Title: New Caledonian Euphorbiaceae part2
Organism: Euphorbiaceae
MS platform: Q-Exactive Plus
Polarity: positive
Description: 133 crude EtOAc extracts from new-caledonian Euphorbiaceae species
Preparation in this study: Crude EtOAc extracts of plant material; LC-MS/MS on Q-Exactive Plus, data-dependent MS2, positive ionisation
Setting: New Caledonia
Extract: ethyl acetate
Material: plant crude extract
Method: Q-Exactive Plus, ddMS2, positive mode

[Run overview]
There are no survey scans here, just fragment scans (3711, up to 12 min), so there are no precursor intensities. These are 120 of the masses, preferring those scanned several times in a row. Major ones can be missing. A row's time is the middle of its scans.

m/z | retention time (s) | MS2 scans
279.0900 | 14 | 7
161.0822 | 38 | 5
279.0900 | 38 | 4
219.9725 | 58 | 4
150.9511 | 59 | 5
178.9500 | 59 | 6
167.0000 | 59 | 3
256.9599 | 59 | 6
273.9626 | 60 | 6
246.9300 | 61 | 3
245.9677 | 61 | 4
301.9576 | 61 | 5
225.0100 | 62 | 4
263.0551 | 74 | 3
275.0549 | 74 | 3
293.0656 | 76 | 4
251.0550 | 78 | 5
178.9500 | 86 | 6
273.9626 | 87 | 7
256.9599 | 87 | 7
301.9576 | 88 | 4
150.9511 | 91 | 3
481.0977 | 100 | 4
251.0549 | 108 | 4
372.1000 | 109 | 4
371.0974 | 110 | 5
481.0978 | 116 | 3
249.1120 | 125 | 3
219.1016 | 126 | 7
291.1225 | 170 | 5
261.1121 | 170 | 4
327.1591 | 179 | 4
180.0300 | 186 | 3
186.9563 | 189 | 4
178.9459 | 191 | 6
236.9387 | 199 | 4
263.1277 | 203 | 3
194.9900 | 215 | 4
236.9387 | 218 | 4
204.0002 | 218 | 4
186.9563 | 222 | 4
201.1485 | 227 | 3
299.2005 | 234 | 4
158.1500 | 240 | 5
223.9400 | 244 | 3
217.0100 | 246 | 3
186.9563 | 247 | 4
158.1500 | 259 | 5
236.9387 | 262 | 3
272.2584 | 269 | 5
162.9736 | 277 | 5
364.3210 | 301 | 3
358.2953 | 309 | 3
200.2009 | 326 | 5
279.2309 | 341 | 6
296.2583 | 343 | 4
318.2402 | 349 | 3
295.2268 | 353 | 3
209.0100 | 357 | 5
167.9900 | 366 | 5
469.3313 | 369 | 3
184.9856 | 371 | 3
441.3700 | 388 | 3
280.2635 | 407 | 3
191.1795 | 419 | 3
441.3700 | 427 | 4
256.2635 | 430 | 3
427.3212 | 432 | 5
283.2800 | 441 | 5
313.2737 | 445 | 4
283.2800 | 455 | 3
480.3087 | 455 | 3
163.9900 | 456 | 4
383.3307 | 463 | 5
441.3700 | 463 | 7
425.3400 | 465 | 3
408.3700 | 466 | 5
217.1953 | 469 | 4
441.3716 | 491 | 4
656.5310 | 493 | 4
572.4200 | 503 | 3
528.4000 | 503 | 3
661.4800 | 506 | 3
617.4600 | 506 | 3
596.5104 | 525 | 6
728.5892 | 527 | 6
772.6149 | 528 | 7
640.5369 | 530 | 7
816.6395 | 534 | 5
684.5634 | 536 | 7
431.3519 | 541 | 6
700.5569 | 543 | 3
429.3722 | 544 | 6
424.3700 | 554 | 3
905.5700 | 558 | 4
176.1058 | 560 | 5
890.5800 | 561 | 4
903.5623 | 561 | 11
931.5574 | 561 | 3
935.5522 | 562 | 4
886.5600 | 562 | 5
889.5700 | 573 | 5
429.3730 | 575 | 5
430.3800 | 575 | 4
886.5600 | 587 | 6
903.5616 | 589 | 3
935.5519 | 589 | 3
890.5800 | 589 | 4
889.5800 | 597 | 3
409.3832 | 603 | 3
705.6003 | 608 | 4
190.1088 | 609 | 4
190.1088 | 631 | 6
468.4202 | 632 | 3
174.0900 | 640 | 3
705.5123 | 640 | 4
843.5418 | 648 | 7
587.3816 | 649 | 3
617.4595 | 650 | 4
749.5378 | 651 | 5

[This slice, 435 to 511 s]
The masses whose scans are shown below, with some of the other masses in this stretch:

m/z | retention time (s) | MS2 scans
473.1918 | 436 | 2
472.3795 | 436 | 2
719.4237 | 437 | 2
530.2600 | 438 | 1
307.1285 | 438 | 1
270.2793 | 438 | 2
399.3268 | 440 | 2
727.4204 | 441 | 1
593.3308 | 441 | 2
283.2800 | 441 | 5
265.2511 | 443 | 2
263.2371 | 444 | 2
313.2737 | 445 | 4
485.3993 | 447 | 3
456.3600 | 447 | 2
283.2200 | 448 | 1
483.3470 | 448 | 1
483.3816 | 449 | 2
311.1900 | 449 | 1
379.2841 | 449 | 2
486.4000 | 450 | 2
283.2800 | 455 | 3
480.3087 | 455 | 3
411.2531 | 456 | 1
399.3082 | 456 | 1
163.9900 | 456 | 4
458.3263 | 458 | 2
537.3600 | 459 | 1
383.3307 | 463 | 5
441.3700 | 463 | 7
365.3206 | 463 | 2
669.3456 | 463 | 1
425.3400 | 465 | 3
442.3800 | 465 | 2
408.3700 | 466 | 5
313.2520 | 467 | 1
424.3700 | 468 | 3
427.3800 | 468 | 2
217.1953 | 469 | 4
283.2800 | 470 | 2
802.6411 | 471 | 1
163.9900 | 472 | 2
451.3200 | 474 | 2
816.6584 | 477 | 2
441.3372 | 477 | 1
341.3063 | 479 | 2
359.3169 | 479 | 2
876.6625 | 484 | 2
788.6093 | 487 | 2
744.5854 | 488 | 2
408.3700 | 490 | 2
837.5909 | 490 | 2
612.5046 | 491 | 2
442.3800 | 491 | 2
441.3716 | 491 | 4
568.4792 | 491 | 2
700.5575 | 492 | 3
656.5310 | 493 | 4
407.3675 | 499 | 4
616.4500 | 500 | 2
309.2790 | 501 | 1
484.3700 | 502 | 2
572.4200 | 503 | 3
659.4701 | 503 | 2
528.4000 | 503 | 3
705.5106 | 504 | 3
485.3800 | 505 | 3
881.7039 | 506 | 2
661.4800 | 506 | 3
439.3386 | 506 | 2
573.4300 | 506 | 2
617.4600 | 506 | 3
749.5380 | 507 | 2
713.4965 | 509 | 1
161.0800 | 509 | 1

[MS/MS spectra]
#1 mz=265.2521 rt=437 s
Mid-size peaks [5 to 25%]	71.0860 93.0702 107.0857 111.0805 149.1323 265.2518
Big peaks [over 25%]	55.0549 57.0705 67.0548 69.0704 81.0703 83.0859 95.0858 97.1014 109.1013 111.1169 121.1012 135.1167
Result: Lipid FA 18:1 (C18H34O2, [M+H-H2O]+), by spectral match. Compound class: fatty acid.
Peaks: 265.2518 C18H33O+ precursor; 149.1323 C11H17+ (C7H16O lost); 135.1167 C10H15+ (C8H18O lost); 121.1012 C9H13+ (C9H20O lost); 111.1169 C8H15+ (C10H18O lost); 111.0805 C7H11O+ (C11H22 lost); 109.1013 C8H13+ (C10H20O lost); 107.0857 C8H11+ (C10H22O lost); 97.1014 C7H13+ (C11H20O lost); 95.0858 C7H11+ (C11H22O lost); 93.0702 C7H9+ (C11H24O lost); 83.0859 C6H11+ (C12H22O lost); 81.0703 C6H9+ (C12H24O lost); 71.0860 C5H11+ (C13H22O lost); 69.0704 C5H9+ (C13H24O lost); 67.0548 C5H7+ (C13H26O lost); 57.0705 C4H9+; 55.0549 C4H7+

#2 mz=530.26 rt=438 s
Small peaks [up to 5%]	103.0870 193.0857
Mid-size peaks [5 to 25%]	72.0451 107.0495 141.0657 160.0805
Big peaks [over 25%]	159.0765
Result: By mass alone: 159.0765 C6H11N2O3+, 141.0657 C6H9N2O2+, 107.0495 C7H7O+.

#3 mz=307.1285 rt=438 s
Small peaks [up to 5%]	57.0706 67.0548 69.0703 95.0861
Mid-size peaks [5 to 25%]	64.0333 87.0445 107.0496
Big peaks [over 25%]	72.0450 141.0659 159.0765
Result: By mass alone: 159.0765 C6H11N2O3+, 141.0659 C6H9N2O2+, 107.0496 C7H7O+, 87.0445 C4H7O2+, 72.0450 C3H6NO+.

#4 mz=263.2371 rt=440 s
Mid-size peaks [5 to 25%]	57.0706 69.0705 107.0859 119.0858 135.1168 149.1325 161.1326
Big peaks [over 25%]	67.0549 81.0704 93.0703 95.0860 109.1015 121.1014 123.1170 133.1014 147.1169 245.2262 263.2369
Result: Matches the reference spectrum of 2,4,6-Tri-tert-butylphenol. Formula C18H30O, ion [M+H]+, structure CC(C)(C)c1cc(C(C)(C)C)c(O)c(C(C)(C)C)c1. (Benzene and substituted derivatives).
Peaks: 263.2369 C18H31O+ precursor; 245.2262 C18H29+ (H2O lost); 161.1326 C12H17+ (C6H14O lost); 149.1325 C11H17+ (C7H14O lost); 147.1169 C11H15+ (C7H16O lost); 135.1168 C10H15+ (C8H16O lost); 133.1014 C10H13+ (C8H18O lost); 123.1170 C9H15+ (C9H16O lost); 121.1014 C9H13+ (C9H18O lost); 119.0858 C9H11+ (C9H20O lost); 109.1015 C8H13+ (C10H18O lost); 107.0859 C8H11+ (C10H20O lost); 95.0860 C7H11+ (C11H20O lost); 93.0703 C7H9+ (C11H22O lost); 81.0704 C6H9+ (C12H22O lost); 69.0705 C5H9+ (C13H22O lost); 67.0549 C5H7+ (C13H24O lost); 57.0706 C4H9+

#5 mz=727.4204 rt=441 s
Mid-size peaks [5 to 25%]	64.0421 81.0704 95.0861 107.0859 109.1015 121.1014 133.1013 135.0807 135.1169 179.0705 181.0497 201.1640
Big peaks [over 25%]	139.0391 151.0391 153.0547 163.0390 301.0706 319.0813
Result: By mass alone: 153.0547 C8H9O3+, 139.0391 C7H7O3+, 135.1169 C10H15+, 135.0807 C9H11O+, 133.1013 C10H13+, 121.1014 C9H13+, 109.1015 C8H13+, 107.0859 C8H11+, 95.0861 C7H11+, 81.0704 C6H9+.

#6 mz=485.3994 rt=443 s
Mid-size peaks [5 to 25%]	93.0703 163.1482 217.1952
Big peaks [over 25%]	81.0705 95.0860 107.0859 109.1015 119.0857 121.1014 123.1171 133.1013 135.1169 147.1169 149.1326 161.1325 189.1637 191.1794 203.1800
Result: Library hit: 4,5,9,9,13,20,20-heptamethyl-24-oxahexacyclo[17.3.2.0<1,18>.0<4,17>.0<5,14>.0< 8,13>]tetracos-10-yl acetate; C32H52O3; [M+H]+; C1(OC(C)=O)CCC2(C)C(CCC3(C)C2CCC2C4C5OCC4(CCC5(C)C)CCC23C)C1(C)C. (Lipids and lipid-like molecules > Prenol lipids).
Peaks: 217.1952 C16H25+; 203.1800 C15H23+; 191.1794 C14H23+; 189.1637 C14H21+; 163.1482 C12H19+; 161.1325 C12H17+; 149.1326 C11H17+; 147.1169 C11H15+; 135.1169 C10H15+; 133.1013 C10H13+; 123.1171 C9H15+; 121.1014 C9H13+; 119.0857 C9H11+; 109.1015 C8H13+; 107.0859 C8H11+; 95.0860 C7H11+; 93.0703 C7H9+; 81.0705 C6H9+

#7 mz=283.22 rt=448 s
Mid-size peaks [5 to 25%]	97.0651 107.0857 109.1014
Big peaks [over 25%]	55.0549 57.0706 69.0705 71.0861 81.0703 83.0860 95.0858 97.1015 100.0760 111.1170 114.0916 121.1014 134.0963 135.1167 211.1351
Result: By mass alone: 135.1167 C10H15+, 121.1014 C9H13+, 111.1170 C8H15+, 109.1014 C8H13+, 107.0857 C8H11+, 97.1015 C7H13+, 95.0858 C7H11+, 83.0860 C6H11+, 81.0703 C6H9+, 71.0861 C5H11+, 69.0705 C5H9+.

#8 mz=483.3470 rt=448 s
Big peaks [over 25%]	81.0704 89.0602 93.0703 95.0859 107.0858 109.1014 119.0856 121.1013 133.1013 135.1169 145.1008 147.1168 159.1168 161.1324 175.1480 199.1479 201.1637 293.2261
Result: [M+H]+ of C31H46O4; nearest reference COC(=O)C1(C)CCC2(C)CCC3(C)C(=CC(=O)C4C5(C)CCC(=O)C(C)(C)C5CCC43C)C2C1, or a close isomer. Ambiguous: COC(=O)C1(C)CCC2(C)CCC3(C)C(=C2C1)CC(=O)C1C2(C)CCC(=O)C(C)(C)C2CCC13C fits too. Belongs to Lipids and lipid-like molecules / Prenol lipids.
Peaks: 199.1479 C15H19+; 175.1480 C13H19+; 161.1324 C12H17+; 159.1168 C12H15+; 147.1168 C11H15+; 145.1008 C11H13+; 135.1169 C10H15+; 133.1013 C10H13+; 121.1013 C9H13+; 119.0856 C9H11+; 109.1014 C8H13+; 107.0858 C8H11+; 95.0859 C7H11+; 93.0703 C7H9+; 81.0704 C6H9+

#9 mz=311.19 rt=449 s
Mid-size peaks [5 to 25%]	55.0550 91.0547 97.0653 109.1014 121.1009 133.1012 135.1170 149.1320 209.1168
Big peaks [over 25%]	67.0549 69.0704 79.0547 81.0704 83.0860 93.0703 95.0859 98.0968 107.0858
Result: By mass alone: 135.1170 C10H15+, 133.1012 C10H13+, 121.1009 C9H13+, 109.1014 C8H13+, 107.0858 C8H11+, 98.0968 C6H12N+, 97.0653 C6H9O+, 95.0859 C7H11+, 93.0703 C7H9+, 91.0547 C7H7+, 83.0860 C6H11+, 81.0704 C6H9+, 79.0547 C6H7+, 69.0704 C5H9+, 67.0549 C5H7+.

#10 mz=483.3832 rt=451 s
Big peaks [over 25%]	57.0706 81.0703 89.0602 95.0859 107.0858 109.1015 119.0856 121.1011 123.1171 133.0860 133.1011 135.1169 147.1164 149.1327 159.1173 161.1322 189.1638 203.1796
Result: Level 4: C32H50O3 | [M+H]+.
Peaks: 203.1796 C15H23+; 189.1638 C14H21+; 161.1322 C12H17+; 159.1173 C12H15+; 149.1327 C11H17+; 147.1164 C11H15+; 135.1169 C10H15+; 133.1011 C10H13+; 123.1171 C9H15+; 121.1011 C9H13+; 119.0856 C9H11+; 109.1015 C8H13+; 107.0858 C8H11+; 95.0859 C7H11+; 81.0703 C6H9+; 57.0706 C4H9+

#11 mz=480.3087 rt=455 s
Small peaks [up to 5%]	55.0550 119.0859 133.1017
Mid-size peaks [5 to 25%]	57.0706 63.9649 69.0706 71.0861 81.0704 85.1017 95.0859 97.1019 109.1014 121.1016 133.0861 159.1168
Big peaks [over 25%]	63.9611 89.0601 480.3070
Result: By mass alone: 159.1168 C12H15+, 133.1017 C10H13+, 133.0861 C6H13O3+, 121.1016 C9H13+, 119.0859 C9H11+, 109.1014 C8H13+, 95.0859 C7H11+, 89.0601 C4H9O2+, 85.1017 C6H13+, 81.0704 C6H9+, 71.0861 C5H11+.

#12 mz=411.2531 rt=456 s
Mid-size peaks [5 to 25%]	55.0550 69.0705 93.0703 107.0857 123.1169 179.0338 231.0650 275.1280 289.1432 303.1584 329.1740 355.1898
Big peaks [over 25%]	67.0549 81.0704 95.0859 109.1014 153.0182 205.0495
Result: By mass alone: 153.0182 C7H5O4+, 123.1169 C9H15+, 109.1014 C8H13+, 107.0857 C8H11+, 95.0859 C7H11+, 93.0703 C7H9+, 81.0704 C6H9+, 69.0705 C5H9+, 67.0549 C5H7+.

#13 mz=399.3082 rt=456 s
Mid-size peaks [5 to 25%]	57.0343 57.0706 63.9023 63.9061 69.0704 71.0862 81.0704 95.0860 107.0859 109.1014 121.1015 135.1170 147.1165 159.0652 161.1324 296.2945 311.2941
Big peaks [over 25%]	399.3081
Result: By mass alone: 161.1324 C12H17+, 159.0652 C7H11O4+, 135.1170 C10H15+, 121.1015 C9H13+, 109.1014 C8H13+, 107.0859 C8H11+, 95.0860 C7H11+, 81.0704 C6H9+, 71.0862 C5H11+, 69.0704 C5H9+.

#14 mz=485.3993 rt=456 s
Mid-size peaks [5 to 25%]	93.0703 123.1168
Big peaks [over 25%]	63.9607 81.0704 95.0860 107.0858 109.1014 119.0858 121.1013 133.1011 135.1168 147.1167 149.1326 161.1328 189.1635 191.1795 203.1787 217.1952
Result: Putatively 4,5,9,9,13,20,20-heptamethyl-24-oxahexacyclo[17.3.2.0<1,18>.0<4,17>.0<5,14>.0< 8,13>]tetracos-10-yl acetate (C32H52O3, [M+H]+): CC(=O)OC1CCC2(C)C(CCC3(C)C2CCC2C4C5OCC4(CCC5(C)C)CCC23C)C1(C)C. Class: Lipids and lipid-like molecules / Prenol lipids.
Peaks: 217.1952 C16H25+; 191.1795 C14H23+; 189.1635 C14H21+; 161.1328 C12H17+; 149.1326 C11H17+; 147.1167 C11H15+; 135.1168 C10H15+; 133.1011 C10H13+; 123.1168 C9H15+; 121.1013 C9H13+; 119.0858 C9H11+; 109.1014 C8H13+; 107.0858 C8H11+; 95.0860 C7H11+; 93.0703 C7H9+; 81.0704 C6H9+

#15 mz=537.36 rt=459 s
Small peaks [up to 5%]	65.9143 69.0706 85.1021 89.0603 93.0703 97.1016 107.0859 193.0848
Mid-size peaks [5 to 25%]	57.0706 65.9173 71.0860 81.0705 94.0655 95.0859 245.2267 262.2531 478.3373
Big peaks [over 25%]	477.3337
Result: By mass alone: 95.0859 C7H11+, 94.0655 C6H8N+, 81.0705 C6H9+, 71.0860 C5H11+.

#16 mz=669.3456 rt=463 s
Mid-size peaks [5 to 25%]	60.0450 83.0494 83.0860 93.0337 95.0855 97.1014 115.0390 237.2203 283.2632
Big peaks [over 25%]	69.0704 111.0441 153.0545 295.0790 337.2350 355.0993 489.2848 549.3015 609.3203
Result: By mass alone: 153.0545 C8H9O3+, 115.0390 C5H7O3+, 111.0441 C6H7O2+, 97.1014 C7H13+, 95.0855 C7H11+, 93.0337 C6H5O+, 83.0860 C6H11+, 83.0494 C5H7O+, 69.0704 C5H9+, 60.0450 C2H6NO+.

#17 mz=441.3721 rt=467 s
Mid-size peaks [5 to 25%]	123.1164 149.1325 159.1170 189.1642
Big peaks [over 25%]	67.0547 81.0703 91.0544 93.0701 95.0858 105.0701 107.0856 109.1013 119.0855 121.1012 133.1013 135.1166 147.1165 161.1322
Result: [M+H-2H2O]+ of Protopanaxatriol (C30H52O4); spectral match. C1(O)CCC2(C)C(C(O)CC3(C)C2CC(O)C2C(C(C)(O)CCC=C(C)C)CCC23C)C1(C)C. (Lipids and lipid-like molecules > Prenol lipids).
Peaks: 189.1642 C14H21+; 161.1322 C12H17+; 159.1170 C12H15+; 149.1325 C11H17+; 147.1165 C11H15+; 135.1166 C10H15+; 133.1013 C10H13+; 123.1164 C9H15+; 121.1012 C9H13+; 119.0855 C9H11+; 109.1013 C8H13+; 107.0856 C8H11+; 105.0701 C8H9+; 95.0858 C7H11+; 93.0701 C7H9+; 91.0544 C7H7+; 81.0703 C6H9+; 67.0547 C5H7+

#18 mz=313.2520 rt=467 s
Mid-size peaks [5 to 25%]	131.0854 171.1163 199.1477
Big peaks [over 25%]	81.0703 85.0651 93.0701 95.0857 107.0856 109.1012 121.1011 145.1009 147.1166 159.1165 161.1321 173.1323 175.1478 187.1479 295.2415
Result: By mass alone: 131.0854 C10H11+, 121.1011 C9H13+, 109.1012 C8H13+, 107.0856 C8H11+, 95.0857 C7H11+, 93.0701 C7H9+, 85.0651 C5H9O+, 81.0703 C6H9+.

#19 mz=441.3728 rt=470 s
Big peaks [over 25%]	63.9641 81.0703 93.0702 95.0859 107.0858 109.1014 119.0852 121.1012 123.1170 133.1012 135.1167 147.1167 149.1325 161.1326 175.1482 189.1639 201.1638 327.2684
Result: C30H48O2, [M+H]+: 22-Hydoxy-2-hopen-1-one or an isomer (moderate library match). CC(C)(O)C1CCC2(C)C1CCC1(C)C2CCC2C3(C)C(=O)C=CC(C)(C)C3CCC21C.
Peaks: 201.1638 C15H21+; 189.1639 C14H21+; 175.1482 C13H19+; 161.1326 C12H17+; 149.1325 C11H17+; 147.1167 C11H15+; 135.1167 C10H15+; 133.1012 C10H13+; 123.1170 C9H15+; 121.1012 C9H13+; 119.0852 C9H11+; 109.1014 C8H13+; 107.0858 C8H11+; 95.0859 C7H11+; 93.0702 C7H9+; 81.0703 C6H9+

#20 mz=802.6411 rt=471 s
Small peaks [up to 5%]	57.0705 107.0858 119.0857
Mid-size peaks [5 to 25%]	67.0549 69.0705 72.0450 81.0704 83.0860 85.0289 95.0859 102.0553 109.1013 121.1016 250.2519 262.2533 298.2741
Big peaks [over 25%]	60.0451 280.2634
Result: By mass alone: 121.1016 C9H13+, 109.1013 C8H13+, 102.0553 C4H8NO2+, 95.0859 C7H11+, 85.0289 C4H5O2+, 83.0860 C6H11+, 81.0704 C6H9+, 72.0450 C3H6NO+, 67.0549 C5H7+.

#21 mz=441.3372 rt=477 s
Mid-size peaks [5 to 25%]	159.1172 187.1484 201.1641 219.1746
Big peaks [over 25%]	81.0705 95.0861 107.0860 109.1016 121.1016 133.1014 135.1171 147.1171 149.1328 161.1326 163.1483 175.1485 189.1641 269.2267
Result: By mass alone: 163.1483 C12H19+, 161.1326 C12H17+, 159.1172 C12H15+, 149.1328 C11H17+, 147.1171 C11H15+, 135.1171 C10H15+, 133.1014 C10H13+, 121.1016 C9H13+, 109.1016 C8H13+, 107.0860 C8H11+, 95.0861 C7H11+, 81.0705 C6H9+.

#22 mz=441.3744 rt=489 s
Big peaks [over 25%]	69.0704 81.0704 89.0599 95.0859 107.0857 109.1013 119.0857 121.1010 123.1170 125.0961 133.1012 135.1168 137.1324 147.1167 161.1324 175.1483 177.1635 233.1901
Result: [M+H]+ of C30H48O2. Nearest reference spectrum 22-Hydoxy-2-hopen-1-one, CC(C)(O)C1CCC2(C)C1CCC1(C)C2CCC2C3(C)C(=O)C=CC(C)(C)C3CCC21C; the fit is partial, so an isomer is as likely. Alternative with the same formula: Soyaspongenol C (CC1(C)C=CC2(C)CCC3(C)C(=CCC4C5(C)CCC(O)C(C)(CO)C5CCC43C)C2C1).
Peaks: 233.1901 C16H25O+; 177.1635 C13H21+; 175.1483 C13H19+; 161.1324 C12H17+; 147.1167 C11H15+; 137.1324 C10H17+; 135.1168 C10H15+; 133.1012 C10H13+; 125.0961 C8H13O+; 123.1170 C9H15+; 121.1010 C9H13+; 119.0857 C9H11+; 109.1013 C8H13+; 107.0857 C8H11+; 95.0859 C7H11+; 81.0704 C6H9+; 69.0704 C5H9+

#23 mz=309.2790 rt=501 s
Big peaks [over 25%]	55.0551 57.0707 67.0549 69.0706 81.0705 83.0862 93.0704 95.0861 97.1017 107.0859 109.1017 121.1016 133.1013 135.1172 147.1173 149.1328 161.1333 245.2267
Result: By mass alone: 149.1328 C11H17+, 135.1172 C10H15+, 121.1016 C9H13+, 109.1017 C8H13+, 107.0859 C8H11+, 97.1017 C7H13+, 95.0861 C7H11+, 93.0704 C7H9+, 81.0705 C6H9+.

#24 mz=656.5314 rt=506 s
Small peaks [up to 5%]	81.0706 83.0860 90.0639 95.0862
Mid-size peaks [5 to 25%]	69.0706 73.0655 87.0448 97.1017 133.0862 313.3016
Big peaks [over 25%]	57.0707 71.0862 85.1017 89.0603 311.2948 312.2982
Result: By mass alone: 133.0862 C6H13O3+, 97.1017 C7H13+, 89.0603 C4H9O2+, 85.1017 C6H13+.

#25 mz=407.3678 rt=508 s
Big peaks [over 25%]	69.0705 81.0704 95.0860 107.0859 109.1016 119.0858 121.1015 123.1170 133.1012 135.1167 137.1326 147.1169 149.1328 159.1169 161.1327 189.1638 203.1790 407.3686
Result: By mass alone: 161.1327 C12H17+, 159.1169 C12H15+, 149.1328 C11H17+, 147.1169 C11H15+, 137.1326 C10H17+, 135.1167 C10H15+, 133.1012 C10H13+, 123.1170 C9H15+, 121.1015 C9H13+, 119.0858 C9H11+, 109.1016 C8H13+, 107.0859 C8H11+, 95.0860 C7H11+, 81.0704 C6H9+, 69.0705 C5H9+.

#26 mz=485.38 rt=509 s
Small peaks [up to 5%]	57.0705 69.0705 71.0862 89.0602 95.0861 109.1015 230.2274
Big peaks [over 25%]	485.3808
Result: By mass alone: 109.1015 C8H13+, 95.0861 C7H11+, 89.0602 C4H9O2+, 69.0705 C5H9+.

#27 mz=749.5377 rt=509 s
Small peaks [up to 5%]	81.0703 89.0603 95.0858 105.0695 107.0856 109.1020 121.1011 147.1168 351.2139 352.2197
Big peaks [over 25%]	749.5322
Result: By mass alone: 147.1168 C11H15+, 121.1011 C9H13+, 107.0856 C8H11+, 95.0858 C7H11+, 89.0603 C4H9O2+, 81.0703 C6H9+.

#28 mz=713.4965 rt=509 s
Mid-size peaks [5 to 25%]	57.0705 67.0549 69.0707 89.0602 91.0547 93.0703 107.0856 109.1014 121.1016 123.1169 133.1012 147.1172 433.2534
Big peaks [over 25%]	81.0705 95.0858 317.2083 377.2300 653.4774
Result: By mass alone: 147.1172 C11H15+, 133.1012 C10H13+, 123.1169 C9H15+, 121.1016 C9H13+, 109.1014 C8H13+, 107.0856 C8H11+, 95.0858 C7H11+, 93.0703 C7H9+, 91.0547 C7H7+, 89.0602 C4H9O2+, 81.0705 C6H9+.

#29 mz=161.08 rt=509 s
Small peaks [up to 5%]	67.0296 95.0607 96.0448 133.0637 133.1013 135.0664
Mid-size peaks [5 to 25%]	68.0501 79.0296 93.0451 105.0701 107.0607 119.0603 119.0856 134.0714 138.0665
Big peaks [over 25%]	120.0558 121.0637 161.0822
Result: By mass alone: 107.0607 C6H7N2+, 96.0448 C5H6NO+, 95.0607 C5H7N2+, 93.0451 C5H5N2+, 79.0296 C4H3N2+, 68.0501 C4H6N+, 67.0296 C3H3N2+.

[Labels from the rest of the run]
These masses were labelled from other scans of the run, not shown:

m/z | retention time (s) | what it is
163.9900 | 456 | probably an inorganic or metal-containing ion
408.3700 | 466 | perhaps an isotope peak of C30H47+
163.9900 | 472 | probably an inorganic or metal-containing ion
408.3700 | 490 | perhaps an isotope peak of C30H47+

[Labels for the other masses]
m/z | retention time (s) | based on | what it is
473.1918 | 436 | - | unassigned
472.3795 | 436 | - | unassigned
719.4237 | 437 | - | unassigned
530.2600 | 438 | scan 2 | unassigned
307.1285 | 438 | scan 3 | unassigned
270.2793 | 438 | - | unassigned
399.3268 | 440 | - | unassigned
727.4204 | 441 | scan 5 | unassigned
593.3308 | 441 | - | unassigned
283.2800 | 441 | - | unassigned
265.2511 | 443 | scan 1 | putatively FA 18:1, C18H34O2 [M+H-H2O]+
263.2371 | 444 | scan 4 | putatively 2,4,6-Tri-tert-butylphenol, C18H30O [M+H]+, usually a lab contaminant
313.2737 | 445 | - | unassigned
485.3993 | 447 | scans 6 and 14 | putatively 4,5,9,9,13,20,20-heptamethyl-24-oxahexacyclo[17.3.2.0<1,18>.0<4,17>.0<5,14>.0< 8,13>]tetracos-10-yl acetate, C32H52O3 [M+H]+
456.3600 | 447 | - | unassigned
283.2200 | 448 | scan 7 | unassigned
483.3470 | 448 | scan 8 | tentatively COC(=O)C1(C)CCC2(C)CCC3(C)C(=CC(=O)C4C5(C)CCC(=O)C(C)(C)C5CCC43C)C2C1 or an isomer, C31H46O4 [M+H]+
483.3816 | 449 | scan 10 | probably C32H50O3 [M+H]+
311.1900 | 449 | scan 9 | unassigned
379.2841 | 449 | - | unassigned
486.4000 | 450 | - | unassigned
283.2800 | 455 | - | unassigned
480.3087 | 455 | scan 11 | unassigned
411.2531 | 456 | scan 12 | unassigned
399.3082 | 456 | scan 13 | unassigned
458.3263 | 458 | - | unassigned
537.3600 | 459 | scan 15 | unassigned
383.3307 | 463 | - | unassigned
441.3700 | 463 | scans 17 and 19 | putatively Protopanaxatriol, C30H52O4 [M+H-2H2O]+
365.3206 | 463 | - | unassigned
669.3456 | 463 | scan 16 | unassigned
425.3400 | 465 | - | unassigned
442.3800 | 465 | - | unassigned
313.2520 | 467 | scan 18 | unassigned
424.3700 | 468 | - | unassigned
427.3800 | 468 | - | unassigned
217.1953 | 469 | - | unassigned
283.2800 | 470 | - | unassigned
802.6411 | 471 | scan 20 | unassigned
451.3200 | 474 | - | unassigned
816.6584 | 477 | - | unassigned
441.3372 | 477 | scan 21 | unassigned
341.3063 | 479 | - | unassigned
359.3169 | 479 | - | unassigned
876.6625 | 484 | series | probably a PEG-type polymer or detergent, one of a series 44.026 Da apart in neutral mass
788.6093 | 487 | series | probably a PEG-type polymer or detergent, one of a series 44.026 Da apart in neutral mass
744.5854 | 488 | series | probably a PEG-type polymer or detergent, one of a series 44.026 Da apart in neutral mass
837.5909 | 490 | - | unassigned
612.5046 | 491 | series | probably a PEG-type polymer or detergent, one of a series 44.026 Da apart in neutral mass
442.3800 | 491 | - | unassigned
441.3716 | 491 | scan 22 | tentatively 22-Hydoxy-2-hopen-1-one or an isomer, C30H48O2 [M+H]+
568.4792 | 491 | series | probably a PEG-type polymer or detergent, one of a series 44.026 Da apart in neutral mass
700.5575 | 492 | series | probably a PEG-type polymer or detergent, one of a series 44.026 Da apart in neutral mass
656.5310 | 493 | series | probably a PEG-type polymer or detergent, one of a series 44.026 Da apart in neutral mass
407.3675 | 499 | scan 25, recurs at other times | unassigned (perhaps background, or a peak's tail)
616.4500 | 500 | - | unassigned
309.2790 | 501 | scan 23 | unassigned
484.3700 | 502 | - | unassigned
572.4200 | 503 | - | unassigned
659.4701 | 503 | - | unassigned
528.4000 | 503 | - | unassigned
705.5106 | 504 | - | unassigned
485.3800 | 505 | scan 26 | unassigned
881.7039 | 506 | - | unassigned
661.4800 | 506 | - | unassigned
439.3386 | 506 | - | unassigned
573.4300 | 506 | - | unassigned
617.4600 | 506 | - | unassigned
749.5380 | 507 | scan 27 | unassigned
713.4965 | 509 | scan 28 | unassigned
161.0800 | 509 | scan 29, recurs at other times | unassigned (perhaps background, or a peak's tail)